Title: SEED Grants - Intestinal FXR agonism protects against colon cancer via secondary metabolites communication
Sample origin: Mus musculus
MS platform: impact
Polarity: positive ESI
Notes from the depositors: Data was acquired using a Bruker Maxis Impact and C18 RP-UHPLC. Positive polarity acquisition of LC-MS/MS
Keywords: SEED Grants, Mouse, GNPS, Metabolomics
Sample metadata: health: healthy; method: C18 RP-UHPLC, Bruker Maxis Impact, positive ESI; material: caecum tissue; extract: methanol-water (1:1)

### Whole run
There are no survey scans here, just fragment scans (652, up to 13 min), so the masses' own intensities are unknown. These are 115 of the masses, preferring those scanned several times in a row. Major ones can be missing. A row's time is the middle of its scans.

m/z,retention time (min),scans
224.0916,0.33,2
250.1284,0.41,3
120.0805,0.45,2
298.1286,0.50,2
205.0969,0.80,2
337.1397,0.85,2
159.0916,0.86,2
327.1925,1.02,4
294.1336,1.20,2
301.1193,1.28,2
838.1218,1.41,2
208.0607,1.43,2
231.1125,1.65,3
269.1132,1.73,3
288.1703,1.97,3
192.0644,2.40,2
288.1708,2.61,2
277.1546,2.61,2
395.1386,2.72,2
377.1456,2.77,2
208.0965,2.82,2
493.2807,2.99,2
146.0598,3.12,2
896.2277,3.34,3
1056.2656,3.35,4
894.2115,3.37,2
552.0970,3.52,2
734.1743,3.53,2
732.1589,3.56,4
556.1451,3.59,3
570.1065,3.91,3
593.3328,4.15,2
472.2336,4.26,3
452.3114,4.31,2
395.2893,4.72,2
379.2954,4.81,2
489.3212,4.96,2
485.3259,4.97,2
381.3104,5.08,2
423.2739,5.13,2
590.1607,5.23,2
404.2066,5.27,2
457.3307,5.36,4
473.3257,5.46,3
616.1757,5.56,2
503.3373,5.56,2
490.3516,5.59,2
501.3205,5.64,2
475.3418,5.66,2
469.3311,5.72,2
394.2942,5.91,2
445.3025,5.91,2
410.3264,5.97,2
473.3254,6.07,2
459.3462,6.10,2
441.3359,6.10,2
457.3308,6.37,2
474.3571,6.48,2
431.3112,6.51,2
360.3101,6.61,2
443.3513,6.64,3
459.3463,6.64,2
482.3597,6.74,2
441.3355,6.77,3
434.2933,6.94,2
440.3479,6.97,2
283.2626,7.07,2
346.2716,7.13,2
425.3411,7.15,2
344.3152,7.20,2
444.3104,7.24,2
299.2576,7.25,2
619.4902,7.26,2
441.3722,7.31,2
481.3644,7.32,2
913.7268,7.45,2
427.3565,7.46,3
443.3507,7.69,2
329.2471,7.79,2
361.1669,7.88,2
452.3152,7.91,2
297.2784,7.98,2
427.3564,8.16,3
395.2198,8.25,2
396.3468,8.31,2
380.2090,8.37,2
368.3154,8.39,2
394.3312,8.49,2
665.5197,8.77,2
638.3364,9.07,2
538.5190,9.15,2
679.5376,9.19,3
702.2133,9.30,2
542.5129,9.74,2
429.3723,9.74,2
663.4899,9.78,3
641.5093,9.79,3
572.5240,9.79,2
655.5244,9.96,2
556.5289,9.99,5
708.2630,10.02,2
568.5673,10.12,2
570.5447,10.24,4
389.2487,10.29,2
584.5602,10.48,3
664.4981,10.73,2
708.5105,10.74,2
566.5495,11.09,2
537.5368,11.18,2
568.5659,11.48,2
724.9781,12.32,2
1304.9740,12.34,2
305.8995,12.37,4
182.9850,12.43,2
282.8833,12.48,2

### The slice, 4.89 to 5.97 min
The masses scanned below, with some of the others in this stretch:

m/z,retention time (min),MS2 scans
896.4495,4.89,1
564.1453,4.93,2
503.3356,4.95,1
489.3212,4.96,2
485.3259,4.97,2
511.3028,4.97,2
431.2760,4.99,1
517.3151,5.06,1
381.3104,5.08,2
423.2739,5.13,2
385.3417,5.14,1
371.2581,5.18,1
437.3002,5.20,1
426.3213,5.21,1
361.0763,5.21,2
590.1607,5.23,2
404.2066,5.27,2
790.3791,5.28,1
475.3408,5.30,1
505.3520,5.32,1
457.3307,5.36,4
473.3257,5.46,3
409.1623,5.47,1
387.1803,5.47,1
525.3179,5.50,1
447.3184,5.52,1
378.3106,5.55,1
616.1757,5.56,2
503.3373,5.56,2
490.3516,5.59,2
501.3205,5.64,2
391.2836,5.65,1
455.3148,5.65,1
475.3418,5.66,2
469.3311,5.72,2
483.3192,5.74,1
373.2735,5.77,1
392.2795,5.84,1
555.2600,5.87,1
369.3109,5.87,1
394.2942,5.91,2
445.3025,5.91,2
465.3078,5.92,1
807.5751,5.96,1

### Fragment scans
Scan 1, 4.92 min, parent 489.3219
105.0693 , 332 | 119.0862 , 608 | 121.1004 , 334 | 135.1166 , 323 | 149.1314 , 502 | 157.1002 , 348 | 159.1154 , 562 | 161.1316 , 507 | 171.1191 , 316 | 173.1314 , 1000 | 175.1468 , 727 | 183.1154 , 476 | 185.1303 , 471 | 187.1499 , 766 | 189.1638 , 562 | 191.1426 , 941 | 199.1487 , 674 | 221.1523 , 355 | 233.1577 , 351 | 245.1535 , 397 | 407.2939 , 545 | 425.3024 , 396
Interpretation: Ion C29H45O6+, likely [M+H]+ of C29H44O6; structure open.
Candidates for C29H44O6 [M+H]+, with the chance of each: CC1(C)CCC2(C(=O)O)CCC3=C(CCC4C3(C)CCC3C4(C)CC(O)C(O)C3(C)C(=O)O)C2C1: 0.15 | none of these: 0.85
Peak formulas, by exact mass: 425.3024 C28H41O3+ (loss of CH2O2 + H2O) | 407.2939 C28H39O2+ | 245.1535 C16H21O2+ | 221.1523 C14H21O2+ | 191.1426 C13H19O+ | 189.1638 C14H21+ | 175.1468 C13H19+ | 173.1314 C13H17+ | 161.1316 C12H17+ | 157.1002 C12H13+ | 149.1314 C11H17+ | 135.1166 C10H15+ | 121.1004 C9H13+ | 119.0862 C9H11+ | 105.0693 C8H9+

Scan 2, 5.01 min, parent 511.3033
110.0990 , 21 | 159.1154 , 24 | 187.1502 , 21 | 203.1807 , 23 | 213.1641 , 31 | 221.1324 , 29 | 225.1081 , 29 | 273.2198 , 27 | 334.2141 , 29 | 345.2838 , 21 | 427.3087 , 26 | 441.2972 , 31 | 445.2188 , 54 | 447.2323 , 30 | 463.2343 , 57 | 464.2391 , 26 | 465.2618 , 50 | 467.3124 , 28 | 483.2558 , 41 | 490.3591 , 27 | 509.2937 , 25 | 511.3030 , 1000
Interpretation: Elutes with scan 1, and together they fit one molecule, C29H44O6, as [M+H]+ there and [M+Na]+ here. So this ion is probably C29H44NaO6+.

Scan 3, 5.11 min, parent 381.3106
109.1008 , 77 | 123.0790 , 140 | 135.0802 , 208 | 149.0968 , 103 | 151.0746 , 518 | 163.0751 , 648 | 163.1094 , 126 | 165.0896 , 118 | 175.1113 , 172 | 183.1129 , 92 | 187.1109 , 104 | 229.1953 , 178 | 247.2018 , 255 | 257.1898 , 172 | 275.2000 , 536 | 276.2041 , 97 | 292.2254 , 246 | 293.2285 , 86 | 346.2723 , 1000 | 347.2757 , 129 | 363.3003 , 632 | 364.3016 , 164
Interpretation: Tentative composition C22H41N2O3+.
Peak formulas, by exact mass: 363.3003 C22H39N2O2+ (loss of H2O) | 346.2723 C22H36NO2+ (loss of H2O + NH3) | 292.2254 C18H30NO2+ (loss of C4H11NO) | 247.2018 C12H27N2O3+ | 187.1109 C13H15O+ | 183.1129 C9H15N2O2+ | 175.1113 C12H15O+ | 163.0751 C10H11O2+ | 151.0746 C9H11O2+ | 135.0802 C9H11O+ | 109.1008 C8H13+

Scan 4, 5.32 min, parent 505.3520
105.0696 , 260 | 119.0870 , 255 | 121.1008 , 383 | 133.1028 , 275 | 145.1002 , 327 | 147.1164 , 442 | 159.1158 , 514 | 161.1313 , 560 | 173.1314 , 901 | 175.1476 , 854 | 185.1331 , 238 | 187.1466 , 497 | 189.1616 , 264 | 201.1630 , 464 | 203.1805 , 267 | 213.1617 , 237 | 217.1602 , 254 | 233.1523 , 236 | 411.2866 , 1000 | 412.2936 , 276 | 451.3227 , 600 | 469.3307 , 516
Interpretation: Ion C30H49O6+, likely [M+H]+ of C30H48O6; structure open. Class: Prenol lipids.
Candidates for C30H48O6 [M+H]+, with the chance of each: Myrianthic acid, CC1CCC2(C(=O)O)CCC3(C)C(=CCC4C5(C)CC(O)C(O)C(C)(CO)C5CCC43C)C2C1(C)O: 0.11 | 1,2,3,19-Tetrahydroxyurs-12-en-28-oic acid, CC1CCC2(C(=O)O)CCC3(C)C(=CCC4C5(C)C(O)C(O)C(O)C(C)(C)C5CCC43C)C2C1(C)O: 0.03 | none of these: 0.86
Peak formulas, by exact mass: 469.3307 C30H45O4+ (loss of 2 H2O) | 411.2866 C27H39O3+ | 233.1523 C15H21O2+ | 201.1630 C15H21+ | 175.1476 C13H19+ | 173.1314 C13H17+ | 161.1313 C12H17+ | 159.1158 C12H15+ | 147.1164 C11H15+ | 145.1002 C11H13+ | 121.1008 C9H13+ | 105.0696 C8H9+

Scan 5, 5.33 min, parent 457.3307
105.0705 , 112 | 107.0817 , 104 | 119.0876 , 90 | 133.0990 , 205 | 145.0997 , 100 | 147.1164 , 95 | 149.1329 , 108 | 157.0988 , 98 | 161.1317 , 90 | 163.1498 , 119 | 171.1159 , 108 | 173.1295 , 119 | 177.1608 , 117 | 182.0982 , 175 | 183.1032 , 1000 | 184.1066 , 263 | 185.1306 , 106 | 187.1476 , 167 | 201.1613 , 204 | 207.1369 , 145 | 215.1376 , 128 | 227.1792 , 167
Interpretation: Tentative composition C29H45O4+.

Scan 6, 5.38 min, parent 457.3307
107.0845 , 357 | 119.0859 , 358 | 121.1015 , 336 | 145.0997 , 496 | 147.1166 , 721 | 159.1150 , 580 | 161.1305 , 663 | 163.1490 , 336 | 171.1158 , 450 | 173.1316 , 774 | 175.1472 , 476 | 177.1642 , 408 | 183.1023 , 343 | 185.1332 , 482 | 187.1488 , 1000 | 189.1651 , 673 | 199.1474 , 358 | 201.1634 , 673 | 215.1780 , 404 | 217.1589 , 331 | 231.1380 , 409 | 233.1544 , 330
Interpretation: Ion C29H45O4+, likely [M+H]+ of C29H44O4; structure open.

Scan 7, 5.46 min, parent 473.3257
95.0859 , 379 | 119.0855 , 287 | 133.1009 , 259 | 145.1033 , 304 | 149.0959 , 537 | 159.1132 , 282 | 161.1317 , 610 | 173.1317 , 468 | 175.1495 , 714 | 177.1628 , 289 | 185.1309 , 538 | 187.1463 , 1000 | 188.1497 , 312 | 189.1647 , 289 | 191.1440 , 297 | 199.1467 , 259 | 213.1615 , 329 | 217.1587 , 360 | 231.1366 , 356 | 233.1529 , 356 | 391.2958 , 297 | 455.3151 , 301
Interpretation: The ion is C29H45O5+. A better scan would help confirm this.

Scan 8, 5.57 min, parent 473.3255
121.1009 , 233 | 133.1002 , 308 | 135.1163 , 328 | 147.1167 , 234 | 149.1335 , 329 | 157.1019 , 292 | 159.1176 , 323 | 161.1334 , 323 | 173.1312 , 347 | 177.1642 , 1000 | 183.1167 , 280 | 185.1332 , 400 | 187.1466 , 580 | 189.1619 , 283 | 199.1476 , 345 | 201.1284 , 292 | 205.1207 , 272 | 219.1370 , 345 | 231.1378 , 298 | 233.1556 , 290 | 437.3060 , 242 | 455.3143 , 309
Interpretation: Ion C29H45O5+, likely [M+H]+ of C29H44O5; structure open.
Peak formulas, by exact mass: 455.3143 C29H43O4+ (loss of H2O) | 437.3060 C29H41O3+ (loss of 2 H2O) | 231.1378 C15H19O2+ | 219.1370 C14H19O2+ | 199.1476 C15H19+ | 183.1167 C14H15+ | 177.1642 C13H21+ | 173.1312 C13H17+ | 147.1167 C11H15+ | 135.1163 C10H15+ | 133.1002 C10H13+ | 121.1009 C9H13+

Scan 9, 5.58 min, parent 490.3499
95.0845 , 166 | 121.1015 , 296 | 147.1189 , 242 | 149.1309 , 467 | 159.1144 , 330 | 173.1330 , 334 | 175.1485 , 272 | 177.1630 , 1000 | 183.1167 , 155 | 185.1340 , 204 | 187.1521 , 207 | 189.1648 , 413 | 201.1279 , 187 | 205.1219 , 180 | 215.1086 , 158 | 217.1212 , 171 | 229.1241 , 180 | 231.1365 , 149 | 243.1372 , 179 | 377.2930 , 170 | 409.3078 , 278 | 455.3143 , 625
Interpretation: Ion C29H48NO5+, likely [M+NH4]+ of C29H44O5; structure open. A better scan would help confirm this.
Peak formulas, by exact mass: 455.3143 C29H43O4+ (loss of H2O + NH3) | 409.3078 C28H41O2+ | 377.2930 C23H39NO3+• | 243.1372 C16H19O2+ | 231.1365 C15H19O2+ | 217.1212 C14H17O2+ | 205.1219 C13H17O2+ | 201.1279 C14H17O+ | 183.1167 C14H15+ | 177.1630 C13H21+ | 175.1485 C13H19+ | 173.1330 C13H17+ | 121.1015 C9H13+ | 95.0845 C7H11+

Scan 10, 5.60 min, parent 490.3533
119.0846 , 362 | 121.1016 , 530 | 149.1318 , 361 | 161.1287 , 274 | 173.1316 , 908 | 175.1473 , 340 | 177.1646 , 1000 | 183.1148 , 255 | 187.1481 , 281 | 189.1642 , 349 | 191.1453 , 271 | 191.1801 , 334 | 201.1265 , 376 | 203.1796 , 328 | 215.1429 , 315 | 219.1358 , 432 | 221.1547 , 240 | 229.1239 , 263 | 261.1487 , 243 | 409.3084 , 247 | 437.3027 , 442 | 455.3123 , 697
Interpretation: Tentative composition C29H48NO5+.
Peak formulas, by exact mass: 455.3123 C29H43O4+ (loss of H2O + NH3) | 437.3027 C29H41O3+ (loss of 2 H2O + NH3) | 409.3084 C28H41O2+ | 261.1487 C16H21O3+ | 215.1429 C15H19O+ | 203.1796 C15H23+ | 201.1265 C14H17O+ | 189.1642 C14H21+ | 187.1481 C14H19+ | 175.1473 C13H19+ | 173.1316 C13H17+ | 149.1318 C11H17+ | 121.1016 C9H13+ | 119.0846 C9H11+

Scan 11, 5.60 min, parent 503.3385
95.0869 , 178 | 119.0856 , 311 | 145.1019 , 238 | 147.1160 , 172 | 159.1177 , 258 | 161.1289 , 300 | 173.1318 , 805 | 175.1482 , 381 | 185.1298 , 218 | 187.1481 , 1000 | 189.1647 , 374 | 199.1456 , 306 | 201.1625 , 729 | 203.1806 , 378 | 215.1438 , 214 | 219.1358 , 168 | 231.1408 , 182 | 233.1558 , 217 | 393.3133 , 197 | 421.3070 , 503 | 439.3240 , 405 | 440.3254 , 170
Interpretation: Ion C30H47O6+, likely [M+H]+ of C30H46O6; structure open. A better scan would help confirm this.
Peak formulas, by exact mass: 421.3070 C29H41O2+ | 393.3133 C28H41O+ | 201.1625 C15H21+ | 187.1481 C14H19+ | 175.1482 C13H19+ | 173.1318 C13H17+ | 147.1160 C11H15+ | 119.0856 C9H11+

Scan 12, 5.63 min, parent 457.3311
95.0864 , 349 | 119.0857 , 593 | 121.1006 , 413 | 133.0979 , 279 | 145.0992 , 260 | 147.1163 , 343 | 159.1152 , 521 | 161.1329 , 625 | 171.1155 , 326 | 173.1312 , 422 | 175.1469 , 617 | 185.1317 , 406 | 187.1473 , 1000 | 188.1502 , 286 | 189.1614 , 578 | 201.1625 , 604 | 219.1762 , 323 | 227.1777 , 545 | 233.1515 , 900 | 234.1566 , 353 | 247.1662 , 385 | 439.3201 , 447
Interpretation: The ion is C29H45O4+. A better scan would help confirm this.
Peak formulas, by exact mass: 439.3201 C29H43O3+ (loss of H2O) | 201.1625 C15H21+ | 187.1473 C14H19+ | 185.1317 C14H17+ | 175.1469 C13H19+ | 173.1312 C13H17+ | 171.1155 C13H15+ | 161.1329 C12H17+ | 147.1163 C11H15+ | 121.1006 C9H13+ | 119.0857 C9H11+

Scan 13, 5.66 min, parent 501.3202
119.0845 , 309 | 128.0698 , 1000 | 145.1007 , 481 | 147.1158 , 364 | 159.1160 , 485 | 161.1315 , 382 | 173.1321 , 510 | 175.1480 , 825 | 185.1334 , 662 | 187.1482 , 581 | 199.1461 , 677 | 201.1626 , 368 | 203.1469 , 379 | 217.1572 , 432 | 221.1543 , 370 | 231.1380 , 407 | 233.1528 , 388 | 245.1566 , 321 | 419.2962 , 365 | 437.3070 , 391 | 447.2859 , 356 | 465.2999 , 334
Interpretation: The ion is C30H45O6+.
Peak formulas, by exact mass: 465.2999 C30H41O4+ (loss of 2 H2O) | 233.1528 C15H21O2+ | 231.1380 C15H19O2+ | 217.1572 C15H21O+ | 201.1626 C15H21+ | 187.1482 C14H19+ | 175.1480 C13H19+ | 173.1321 C13H17+ | 161.1315 C12H17+ | 159.1160 C12H15+ | 147.1158 C11H15+ | 145.1007 C11H13+ | 119.0845 C9H11+

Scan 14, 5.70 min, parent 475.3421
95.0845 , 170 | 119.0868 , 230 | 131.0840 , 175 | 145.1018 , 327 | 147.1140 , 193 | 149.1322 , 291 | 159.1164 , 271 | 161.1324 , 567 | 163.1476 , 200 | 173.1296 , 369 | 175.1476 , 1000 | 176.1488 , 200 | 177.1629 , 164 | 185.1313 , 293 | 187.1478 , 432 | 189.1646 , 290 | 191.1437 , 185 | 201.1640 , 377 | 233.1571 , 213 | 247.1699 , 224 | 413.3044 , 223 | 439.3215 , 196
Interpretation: Ion C29H47O5+, likely [M+H]+ of C29H46O5; structure open. Class: Prenol lipids.
Peak formulas, by exact mass: 439.3215 C29H43O3+ (loss of 2 H2O) | 413.3044 C27H41O3+ (loss of C2H6O2) | 247.1699 C16H23O2+ | 201.1640 C15H21+ | 187.1478 C14H19+ | 185.1313 C14H17+ | 177.1629 C13H21+ | 175.1476 C13H19+ | 163.1476 C12H19+ | 161.1324 C12H17+ | 159.1164 C12H15+ | 149.1322 C11H17+ | 145.1018 C11H13+ | 95.0845 C7H11+

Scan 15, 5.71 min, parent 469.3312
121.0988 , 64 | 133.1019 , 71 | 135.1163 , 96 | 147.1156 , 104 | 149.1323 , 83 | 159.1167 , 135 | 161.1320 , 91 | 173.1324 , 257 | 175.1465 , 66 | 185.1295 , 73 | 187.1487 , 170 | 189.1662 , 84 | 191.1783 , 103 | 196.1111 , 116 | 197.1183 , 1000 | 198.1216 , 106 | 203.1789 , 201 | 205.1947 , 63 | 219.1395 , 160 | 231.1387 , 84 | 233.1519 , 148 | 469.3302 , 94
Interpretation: The ion is C30H45O4+. This ion alone may not settle the call.

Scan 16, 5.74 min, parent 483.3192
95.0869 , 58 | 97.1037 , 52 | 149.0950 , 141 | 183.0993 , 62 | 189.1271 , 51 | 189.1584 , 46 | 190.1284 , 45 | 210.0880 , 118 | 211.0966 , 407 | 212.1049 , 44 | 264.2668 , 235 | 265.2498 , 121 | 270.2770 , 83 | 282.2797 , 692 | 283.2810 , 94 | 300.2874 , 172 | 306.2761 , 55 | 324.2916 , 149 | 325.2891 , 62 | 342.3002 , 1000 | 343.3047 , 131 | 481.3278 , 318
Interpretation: Tentatively the lipid PE-Cer 20:0;O3 (C22H47N2O7P, [M+H]+).
Peak formulas, by exact mass: 342.3002 C20H40NO3+ | 282.2797 C18H36NO+ | 264.2668 C18H34N+ | 212.1049 C7H19NO4P+ | 211.0966 C11H15O4+ | 210.0880 C7H17NO4P+ | 189.1584 C9H21N2O2+ | 189.1271 C13H17O+ | 149.0950 C10H13O+

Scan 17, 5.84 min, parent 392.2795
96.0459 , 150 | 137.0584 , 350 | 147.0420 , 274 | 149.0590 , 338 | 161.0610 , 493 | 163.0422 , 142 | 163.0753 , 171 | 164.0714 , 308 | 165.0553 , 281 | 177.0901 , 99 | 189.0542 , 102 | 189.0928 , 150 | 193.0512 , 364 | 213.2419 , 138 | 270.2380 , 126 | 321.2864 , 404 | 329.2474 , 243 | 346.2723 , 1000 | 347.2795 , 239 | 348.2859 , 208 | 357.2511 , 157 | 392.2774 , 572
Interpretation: Tentative composition C23H38NO4+. A better scan would help confirm this.

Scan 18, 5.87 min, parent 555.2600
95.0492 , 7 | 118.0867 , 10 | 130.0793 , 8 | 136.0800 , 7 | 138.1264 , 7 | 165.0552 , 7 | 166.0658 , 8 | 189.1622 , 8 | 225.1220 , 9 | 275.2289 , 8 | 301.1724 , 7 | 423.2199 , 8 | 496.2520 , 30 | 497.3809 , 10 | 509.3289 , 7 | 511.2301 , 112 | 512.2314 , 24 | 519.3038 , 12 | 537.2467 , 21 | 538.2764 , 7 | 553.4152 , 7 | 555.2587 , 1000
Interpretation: Tentative composition C32H35N4O5+.

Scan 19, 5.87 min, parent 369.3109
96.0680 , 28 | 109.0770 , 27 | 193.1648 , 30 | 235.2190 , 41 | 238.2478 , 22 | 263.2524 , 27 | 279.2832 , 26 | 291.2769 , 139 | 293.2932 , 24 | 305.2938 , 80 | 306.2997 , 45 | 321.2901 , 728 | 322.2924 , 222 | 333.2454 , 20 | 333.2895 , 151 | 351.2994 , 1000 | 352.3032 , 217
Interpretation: Ion C21H41N2O3+, likely [M+H]+ of C21H40N2O3; structure open.
Peak formulas, by exact mass: 351.2994 C21H39N2O2+ (loss of H2O) | 333.2895 C21H37N2O+ (loss of 2 H2O) | 321.2901 C20H37N2O+ (loss of CH4O2) | 305.2938 C20H37N2+ (loss of CH2O2 + H2O)

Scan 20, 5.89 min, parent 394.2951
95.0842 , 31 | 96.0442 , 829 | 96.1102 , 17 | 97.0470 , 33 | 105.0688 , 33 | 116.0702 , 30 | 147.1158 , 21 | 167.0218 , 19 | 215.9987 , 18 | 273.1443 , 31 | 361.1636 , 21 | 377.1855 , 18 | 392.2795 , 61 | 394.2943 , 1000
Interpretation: Tentative composition C23H40NO4+.
Peak formulas, by exact mass: 394.2943 C23H40NO4+ precursor | 96.0442 C5H6NO+

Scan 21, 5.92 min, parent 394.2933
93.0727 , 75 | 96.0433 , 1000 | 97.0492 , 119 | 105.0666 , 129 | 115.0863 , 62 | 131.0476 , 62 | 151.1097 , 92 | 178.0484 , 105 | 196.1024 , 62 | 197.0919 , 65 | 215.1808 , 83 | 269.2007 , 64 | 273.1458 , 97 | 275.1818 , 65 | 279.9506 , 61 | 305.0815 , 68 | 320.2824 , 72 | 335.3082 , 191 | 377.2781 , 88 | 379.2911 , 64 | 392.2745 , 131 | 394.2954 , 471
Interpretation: Tentative composition C23H40NO4+. A better scan would help confirm this.
Peak formulas, by exact mass: 394.2954 C23H40NO4+ precursor | 96.0433 C5H6NO+

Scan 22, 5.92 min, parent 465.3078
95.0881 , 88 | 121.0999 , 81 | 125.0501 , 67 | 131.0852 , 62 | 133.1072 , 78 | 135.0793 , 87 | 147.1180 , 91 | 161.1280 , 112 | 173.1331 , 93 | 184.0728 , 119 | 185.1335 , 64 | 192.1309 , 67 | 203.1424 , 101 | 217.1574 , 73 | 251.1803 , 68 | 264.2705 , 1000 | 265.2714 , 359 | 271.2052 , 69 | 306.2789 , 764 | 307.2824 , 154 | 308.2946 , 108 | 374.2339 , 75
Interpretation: Tentative composition C22H46N2O6P+.

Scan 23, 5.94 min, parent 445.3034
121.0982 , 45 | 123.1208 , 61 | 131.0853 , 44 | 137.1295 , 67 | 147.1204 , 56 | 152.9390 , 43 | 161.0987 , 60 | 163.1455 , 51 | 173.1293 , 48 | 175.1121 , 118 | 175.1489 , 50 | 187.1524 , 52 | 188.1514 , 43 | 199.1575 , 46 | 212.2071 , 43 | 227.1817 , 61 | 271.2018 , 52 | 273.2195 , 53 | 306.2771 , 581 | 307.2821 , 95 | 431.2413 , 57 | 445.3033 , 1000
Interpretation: By mass alone: 131.0853 C10H11+.

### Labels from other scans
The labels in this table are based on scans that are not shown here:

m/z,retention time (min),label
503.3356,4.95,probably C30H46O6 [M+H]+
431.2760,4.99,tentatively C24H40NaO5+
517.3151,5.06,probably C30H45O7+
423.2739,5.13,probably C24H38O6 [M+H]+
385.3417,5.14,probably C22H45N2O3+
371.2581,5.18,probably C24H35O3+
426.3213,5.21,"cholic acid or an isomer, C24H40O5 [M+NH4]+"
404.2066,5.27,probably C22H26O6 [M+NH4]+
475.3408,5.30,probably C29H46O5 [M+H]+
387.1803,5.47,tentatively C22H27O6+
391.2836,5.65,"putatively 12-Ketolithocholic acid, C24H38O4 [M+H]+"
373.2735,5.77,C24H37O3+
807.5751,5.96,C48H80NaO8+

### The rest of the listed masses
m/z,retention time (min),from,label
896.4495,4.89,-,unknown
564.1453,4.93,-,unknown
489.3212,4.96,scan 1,probably C29H44O6 [M+H]+
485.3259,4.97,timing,probably [M+H-H2O]+ of the molecule that gives 503.3356 (C30H46O6)
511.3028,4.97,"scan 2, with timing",probably [M+Na]+ of the molecule that gives 489.3212 (C29H44O6)
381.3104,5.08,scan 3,tentatively C22H41N2O3+
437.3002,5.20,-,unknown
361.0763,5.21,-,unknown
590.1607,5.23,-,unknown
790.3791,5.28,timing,probably [2M+NH4]+ of the molecule that gives 404.2066 (C22H26O6)
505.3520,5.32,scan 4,probably C30H48O6 [M+H]+
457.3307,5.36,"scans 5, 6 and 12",probably C29H44O4 [M+H]+
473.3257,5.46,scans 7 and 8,probably C29H44O5 [M+H]+
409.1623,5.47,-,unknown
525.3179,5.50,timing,probably [M+Na]+ of the molecule that gives 503.3373 (C30H46O6)
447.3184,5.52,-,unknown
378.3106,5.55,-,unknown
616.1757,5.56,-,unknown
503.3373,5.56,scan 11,probably C30H46O6 [M+H]+
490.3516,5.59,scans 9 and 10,probably C29H44O5 [M+NH4]+
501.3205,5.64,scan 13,C30H45O6+
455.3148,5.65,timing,probably [M+H-H2O]+ of the molecule that gives 490.3516 (C29H44O5)
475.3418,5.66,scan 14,probably C29H46O5 [M+H]+
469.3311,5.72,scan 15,probably C30H45O4+
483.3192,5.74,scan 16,"tentatively PE-Cer 20:0;O3, C22H47N2O7P [M+H]+"
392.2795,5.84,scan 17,tentatively C23H38NO4+
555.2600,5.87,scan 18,tentatively C32H35N4O5+
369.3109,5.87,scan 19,probably C21H40N2O3 [M+H]+
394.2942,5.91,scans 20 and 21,tentatively C23H40NO4+
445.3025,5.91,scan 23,unknown
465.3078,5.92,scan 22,tentatively C22H46N2O6P+

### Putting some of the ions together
- At 4.95 min, 2 masses probably come from one molecule, C30H46O6: 503.3356 [M+H]+ and 485.3259 [M+H-H2O]+.
- At 4.96 min, 2 masses probably come from one molecule, C29H44O6: 489.3212 [M+H]+ and 511.3028 [M+Na]+.
- At 5.27 min, 2 masses probably come from one molecule, C22H26O6: 404.2066 [M+NH4]+ and 790.3791 [2M+NH4]+.
- At 5.56 min, 2 masses probably come from one molecule, C30H46O6: 503.3373 [M+H]+ and 525.3179 [M+Na]+.
- At 5.59 min, 2 masses probably come from one molecule, C29H44O5: 490.3516 [M+NH4]+ and 455.3148 [M+H-H2O]+.